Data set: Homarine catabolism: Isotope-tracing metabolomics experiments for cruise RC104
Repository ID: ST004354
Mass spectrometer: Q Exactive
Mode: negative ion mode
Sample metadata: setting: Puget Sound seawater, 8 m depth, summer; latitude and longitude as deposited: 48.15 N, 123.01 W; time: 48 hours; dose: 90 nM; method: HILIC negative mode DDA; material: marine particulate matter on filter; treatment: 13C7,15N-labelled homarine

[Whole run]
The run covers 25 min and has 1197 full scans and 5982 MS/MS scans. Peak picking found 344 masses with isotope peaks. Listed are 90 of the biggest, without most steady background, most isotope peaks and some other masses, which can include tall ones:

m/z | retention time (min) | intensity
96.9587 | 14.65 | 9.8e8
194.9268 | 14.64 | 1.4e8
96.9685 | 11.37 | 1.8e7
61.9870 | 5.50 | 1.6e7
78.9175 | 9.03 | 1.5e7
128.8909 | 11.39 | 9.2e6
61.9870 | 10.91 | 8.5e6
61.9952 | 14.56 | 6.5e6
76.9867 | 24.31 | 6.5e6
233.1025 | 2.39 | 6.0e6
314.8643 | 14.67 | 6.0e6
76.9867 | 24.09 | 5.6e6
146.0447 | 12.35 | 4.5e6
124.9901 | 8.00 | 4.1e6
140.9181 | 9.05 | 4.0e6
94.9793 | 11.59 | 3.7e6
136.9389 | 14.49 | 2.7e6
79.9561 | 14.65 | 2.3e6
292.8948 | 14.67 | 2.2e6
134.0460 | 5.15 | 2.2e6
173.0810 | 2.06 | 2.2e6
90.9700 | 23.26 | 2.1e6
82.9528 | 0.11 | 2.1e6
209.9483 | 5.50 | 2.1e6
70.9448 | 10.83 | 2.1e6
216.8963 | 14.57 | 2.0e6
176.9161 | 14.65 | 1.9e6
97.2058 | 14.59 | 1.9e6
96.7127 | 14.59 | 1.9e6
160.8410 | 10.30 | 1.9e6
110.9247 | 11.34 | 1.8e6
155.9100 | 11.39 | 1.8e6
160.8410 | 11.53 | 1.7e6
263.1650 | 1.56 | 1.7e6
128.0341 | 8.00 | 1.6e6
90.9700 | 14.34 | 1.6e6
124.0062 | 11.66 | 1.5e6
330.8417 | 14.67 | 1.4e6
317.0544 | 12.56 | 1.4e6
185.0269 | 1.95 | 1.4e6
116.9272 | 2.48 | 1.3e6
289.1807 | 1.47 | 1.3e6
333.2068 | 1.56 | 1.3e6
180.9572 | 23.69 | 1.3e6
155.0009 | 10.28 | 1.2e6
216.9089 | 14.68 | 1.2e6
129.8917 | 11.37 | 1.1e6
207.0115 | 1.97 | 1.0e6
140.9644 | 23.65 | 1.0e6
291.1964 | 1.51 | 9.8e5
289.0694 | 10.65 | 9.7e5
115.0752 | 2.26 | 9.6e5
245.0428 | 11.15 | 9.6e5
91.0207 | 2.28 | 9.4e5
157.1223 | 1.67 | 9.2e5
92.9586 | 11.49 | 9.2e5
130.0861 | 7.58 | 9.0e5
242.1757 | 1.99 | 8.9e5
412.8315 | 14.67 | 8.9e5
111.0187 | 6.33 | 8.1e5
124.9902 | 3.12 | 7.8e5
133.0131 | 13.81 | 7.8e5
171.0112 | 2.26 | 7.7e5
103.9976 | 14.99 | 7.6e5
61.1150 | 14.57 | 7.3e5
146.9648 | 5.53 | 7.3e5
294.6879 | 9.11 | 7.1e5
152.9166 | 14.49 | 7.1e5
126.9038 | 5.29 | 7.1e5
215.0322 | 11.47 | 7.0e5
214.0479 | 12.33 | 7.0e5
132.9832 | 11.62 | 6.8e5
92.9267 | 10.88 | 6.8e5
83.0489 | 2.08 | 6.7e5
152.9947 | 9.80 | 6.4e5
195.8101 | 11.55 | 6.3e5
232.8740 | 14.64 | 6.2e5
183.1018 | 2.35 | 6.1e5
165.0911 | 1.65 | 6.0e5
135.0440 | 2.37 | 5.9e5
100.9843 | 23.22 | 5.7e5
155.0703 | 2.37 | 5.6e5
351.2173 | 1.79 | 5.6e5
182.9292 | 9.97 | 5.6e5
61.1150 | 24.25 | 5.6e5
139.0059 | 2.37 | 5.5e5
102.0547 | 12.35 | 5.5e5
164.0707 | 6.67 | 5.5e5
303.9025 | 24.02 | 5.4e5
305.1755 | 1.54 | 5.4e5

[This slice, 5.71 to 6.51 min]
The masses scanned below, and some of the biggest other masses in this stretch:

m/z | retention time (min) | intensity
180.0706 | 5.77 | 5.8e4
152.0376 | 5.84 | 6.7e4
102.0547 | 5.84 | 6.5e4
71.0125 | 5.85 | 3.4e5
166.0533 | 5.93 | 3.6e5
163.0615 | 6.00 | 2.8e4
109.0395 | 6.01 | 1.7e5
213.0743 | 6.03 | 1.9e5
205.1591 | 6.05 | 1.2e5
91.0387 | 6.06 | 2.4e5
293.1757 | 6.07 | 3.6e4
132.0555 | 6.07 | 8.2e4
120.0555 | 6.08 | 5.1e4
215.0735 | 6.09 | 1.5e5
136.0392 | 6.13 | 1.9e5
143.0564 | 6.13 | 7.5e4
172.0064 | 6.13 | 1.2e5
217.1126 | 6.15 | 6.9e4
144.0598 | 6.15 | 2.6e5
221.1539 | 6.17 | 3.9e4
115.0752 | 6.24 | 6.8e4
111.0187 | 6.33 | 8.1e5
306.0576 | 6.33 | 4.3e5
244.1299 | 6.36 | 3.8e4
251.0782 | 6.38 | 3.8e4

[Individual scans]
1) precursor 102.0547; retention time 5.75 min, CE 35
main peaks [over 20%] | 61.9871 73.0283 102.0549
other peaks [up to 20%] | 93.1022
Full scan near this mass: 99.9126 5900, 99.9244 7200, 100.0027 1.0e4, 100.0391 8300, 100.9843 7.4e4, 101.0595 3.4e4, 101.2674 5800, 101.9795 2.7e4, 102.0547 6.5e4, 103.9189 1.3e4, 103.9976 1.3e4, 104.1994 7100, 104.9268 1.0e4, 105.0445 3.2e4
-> Ion formula C4H8NO2-; adduct and structure open.
Annotated peaks: 102.0549: C4H8NO2- (precursor); 73.0283: C3H5O2- (loss of CH3N)

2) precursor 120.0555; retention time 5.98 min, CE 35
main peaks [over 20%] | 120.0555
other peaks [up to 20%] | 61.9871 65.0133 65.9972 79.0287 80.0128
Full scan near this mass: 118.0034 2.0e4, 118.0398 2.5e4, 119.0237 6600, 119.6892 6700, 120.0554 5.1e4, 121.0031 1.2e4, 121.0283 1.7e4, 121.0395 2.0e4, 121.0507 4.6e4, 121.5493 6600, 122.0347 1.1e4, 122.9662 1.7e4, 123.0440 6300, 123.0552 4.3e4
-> Small ions: 79.0287 C4H3N2-. No formula scored well. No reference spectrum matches.

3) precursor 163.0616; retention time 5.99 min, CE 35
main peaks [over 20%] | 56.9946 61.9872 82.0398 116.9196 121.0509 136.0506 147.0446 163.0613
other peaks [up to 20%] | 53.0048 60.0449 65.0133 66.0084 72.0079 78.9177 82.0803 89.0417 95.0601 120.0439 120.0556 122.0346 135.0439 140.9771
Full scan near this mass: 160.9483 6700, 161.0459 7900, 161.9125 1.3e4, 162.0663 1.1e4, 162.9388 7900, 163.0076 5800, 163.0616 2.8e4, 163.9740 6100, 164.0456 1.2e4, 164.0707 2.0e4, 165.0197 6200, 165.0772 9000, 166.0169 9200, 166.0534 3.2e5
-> Best ion formula, uncertain: C7H7N4O-. This ion alone may not settle the call.

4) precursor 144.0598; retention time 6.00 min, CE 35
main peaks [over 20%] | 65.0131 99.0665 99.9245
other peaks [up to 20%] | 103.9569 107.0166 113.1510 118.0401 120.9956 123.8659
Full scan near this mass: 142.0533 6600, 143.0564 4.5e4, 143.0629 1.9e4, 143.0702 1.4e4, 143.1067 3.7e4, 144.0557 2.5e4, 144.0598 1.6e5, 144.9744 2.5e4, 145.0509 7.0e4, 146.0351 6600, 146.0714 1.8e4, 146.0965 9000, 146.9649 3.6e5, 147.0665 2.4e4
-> No formula scored well. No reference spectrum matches.

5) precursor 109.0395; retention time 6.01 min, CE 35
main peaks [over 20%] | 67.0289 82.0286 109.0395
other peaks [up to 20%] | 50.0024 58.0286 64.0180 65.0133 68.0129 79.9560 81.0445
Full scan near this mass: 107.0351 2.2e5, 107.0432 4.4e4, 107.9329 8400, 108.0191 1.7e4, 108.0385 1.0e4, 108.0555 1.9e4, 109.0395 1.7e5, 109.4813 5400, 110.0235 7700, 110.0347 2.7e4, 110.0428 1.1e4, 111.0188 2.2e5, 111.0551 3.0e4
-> Mass differences fit HCN to 82.0286, C2H2O to 67.0289. Small ions: 82.0286 C4H4NO-, 68.0129 C3H2NO-, 67.0289 C3H3N2-. No formula scored well. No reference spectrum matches.

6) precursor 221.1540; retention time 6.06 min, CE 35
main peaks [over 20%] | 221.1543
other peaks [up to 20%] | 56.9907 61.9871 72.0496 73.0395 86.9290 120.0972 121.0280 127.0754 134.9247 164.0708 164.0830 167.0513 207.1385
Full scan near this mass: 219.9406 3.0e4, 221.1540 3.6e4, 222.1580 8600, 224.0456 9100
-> Small ions: 127.0754 C7H11O2-. No formula scored well. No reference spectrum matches.

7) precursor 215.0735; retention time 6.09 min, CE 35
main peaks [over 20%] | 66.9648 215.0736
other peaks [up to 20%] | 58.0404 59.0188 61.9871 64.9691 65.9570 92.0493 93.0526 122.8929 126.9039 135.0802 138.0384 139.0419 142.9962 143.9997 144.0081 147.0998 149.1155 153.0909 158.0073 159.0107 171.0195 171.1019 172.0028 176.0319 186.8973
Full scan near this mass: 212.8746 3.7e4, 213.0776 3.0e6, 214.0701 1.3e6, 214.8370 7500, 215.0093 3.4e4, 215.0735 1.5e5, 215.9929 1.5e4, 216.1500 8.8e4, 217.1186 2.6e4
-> Mass differences fit C4H8 to 159.0107. No formula scored well. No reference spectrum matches.

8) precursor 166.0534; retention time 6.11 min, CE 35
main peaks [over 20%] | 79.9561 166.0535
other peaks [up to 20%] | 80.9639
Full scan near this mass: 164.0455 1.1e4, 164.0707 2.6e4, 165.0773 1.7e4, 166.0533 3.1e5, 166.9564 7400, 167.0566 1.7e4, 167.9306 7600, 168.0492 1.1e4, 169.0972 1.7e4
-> Likely inorganic or metal-containing ion. A better scan would help confirm this.

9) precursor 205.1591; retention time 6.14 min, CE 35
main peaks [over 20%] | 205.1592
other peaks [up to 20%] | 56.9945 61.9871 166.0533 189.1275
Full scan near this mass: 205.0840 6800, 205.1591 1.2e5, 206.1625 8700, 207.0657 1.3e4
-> Best ion formula, uncertain: C14H21O-.

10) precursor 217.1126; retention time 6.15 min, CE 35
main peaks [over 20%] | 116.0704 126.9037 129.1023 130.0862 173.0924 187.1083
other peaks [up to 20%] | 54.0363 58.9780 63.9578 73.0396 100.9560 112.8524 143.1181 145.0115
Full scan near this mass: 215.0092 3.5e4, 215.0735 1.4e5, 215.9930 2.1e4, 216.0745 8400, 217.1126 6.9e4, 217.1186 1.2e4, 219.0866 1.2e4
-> Small ions: 143.1181 C7H15N2O-, 129.1023 C6H13N2O-, 73.0396 C2H5N2O-. No formula scored well. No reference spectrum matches.

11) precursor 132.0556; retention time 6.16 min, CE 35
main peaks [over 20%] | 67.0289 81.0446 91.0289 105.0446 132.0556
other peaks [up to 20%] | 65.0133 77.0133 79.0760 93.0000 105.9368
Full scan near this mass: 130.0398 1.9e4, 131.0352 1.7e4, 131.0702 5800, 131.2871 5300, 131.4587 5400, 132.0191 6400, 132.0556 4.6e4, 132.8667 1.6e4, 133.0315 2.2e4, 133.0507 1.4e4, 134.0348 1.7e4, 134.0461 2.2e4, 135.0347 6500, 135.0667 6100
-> Mass differences fit HCN to 105.0446. Small ions: 105.0446 C6H5N2-, 91.0289 C5H3N2-. No formula scored well. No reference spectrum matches.

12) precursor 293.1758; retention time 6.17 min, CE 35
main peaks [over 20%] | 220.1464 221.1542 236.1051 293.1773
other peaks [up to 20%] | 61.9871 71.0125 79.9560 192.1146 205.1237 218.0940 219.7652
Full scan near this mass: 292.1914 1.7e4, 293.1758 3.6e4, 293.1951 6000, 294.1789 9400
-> Ion formula C17H25O4-; adduct and structure open. A better scan would help confirm this.

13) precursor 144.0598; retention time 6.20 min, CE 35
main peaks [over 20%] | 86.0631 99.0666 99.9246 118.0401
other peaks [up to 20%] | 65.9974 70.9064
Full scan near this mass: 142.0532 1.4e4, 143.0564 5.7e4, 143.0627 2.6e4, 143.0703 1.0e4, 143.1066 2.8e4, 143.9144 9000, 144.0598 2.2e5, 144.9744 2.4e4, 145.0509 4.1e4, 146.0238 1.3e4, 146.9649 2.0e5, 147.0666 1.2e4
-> No formula scored well. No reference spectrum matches.

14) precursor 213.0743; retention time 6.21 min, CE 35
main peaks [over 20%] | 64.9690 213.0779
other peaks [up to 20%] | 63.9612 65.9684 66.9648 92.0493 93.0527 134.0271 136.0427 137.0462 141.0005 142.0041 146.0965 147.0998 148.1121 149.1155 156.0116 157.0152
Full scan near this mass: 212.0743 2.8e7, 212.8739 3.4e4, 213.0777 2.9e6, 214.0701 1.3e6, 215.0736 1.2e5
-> Small ions: 92.0493 C6H6N-. No formula scored well. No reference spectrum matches. The spectrum may be mixed.

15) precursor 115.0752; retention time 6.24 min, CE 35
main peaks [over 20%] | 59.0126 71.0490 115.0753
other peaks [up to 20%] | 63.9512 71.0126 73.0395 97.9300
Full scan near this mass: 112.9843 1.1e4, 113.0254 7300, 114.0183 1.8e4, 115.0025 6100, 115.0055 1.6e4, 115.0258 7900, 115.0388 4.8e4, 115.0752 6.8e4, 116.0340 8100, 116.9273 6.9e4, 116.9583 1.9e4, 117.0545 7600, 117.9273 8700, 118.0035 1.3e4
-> Mass differences fit C4H8 to 59.0126. Small ions: 73.0395 C2H5N2O-, 71.0126 C3H3O2-, 59.0126 C2H3O2-. No formula scored well. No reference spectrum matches. The spectrum may be mixed.

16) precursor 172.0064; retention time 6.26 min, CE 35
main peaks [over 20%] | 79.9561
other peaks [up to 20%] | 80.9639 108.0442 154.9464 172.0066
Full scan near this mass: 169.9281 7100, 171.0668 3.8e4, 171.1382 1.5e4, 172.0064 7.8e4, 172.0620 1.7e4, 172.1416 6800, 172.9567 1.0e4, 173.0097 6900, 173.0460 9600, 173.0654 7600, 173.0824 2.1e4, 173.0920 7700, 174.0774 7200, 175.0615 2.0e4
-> Likely inorganic or metal-containing ion.

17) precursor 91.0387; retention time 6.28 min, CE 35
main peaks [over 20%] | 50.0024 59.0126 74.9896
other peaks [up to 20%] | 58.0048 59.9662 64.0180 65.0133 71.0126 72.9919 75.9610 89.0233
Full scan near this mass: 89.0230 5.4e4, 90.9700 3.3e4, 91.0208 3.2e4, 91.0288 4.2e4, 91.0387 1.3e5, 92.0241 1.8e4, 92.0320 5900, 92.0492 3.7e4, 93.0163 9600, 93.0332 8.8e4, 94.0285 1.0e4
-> Mass differences fit CH4O to 59.0126. Small ions: 89.0233 C3H5O3-, 59.0126 C2H3O2-. No formula scored well. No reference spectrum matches.

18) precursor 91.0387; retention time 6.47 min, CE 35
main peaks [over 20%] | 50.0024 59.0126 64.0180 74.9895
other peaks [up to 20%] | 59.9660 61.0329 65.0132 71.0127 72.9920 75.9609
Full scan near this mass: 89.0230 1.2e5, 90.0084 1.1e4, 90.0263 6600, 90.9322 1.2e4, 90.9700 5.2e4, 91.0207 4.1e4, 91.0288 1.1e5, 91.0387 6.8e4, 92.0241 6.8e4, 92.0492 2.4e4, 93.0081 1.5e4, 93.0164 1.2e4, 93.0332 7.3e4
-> Mass differences fit CH4O to 59.0126. Small ions: 59.0126 C2H3O2-. No formula scored well. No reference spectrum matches. The spectrum may be mixed.

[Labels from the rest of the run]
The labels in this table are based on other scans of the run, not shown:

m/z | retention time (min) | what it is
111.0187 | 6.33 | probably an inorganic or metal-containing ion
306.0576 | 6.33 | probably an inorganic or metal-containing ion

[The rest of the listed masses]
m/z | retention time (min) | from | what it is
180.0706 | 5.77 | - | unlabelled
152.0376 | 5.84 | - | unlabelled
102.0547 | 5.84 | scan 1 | C4H8NO2-
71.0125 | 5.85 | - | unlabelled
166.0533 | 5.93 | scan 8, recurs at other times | probably an inorganic or metal-containing ion (perhaps background, or a peak's tail)
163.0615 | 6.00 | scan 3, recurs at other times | tentatively C7H7N4O- (perhaps background, or a peak's tail)
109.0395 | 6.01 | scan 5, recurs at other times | unlabelled (perhaps background, or a peak's tail)
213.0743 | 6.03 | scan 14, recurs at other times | unlabelled (perhaps background, or a peak's tail)
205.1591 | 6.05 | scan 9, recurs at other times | tentatively C14H21O- (perhaps background, or a peak's tail)
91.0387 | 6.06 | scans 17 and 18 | unlabelled
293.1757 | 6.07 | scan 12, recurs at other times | probably C17H25O4- (perhaps background, or a peak's tail)
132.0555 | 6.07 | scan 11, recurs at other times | unlabelled (perhaps background, or a peak's tail)
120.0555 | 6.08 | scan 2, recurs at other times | unlabelled (perhaps background, or a peak's tail)
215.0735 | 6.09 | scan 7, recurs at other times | unlabelled (perhaps background, or a peak's tail)
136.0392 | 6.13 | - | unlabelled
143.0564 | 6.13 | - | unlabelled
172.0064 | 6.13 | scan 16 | probably an inorganic or metal-containing ion
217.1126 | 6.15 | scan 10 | unlabelled
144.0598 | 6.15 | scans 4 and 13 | unlabelled
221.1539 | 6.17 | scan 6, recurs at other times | unlabelled (perhaps background, or a peak's tail)
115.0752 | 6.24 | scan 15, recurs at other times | unlabelled (perhaps background, or a peak's tail)
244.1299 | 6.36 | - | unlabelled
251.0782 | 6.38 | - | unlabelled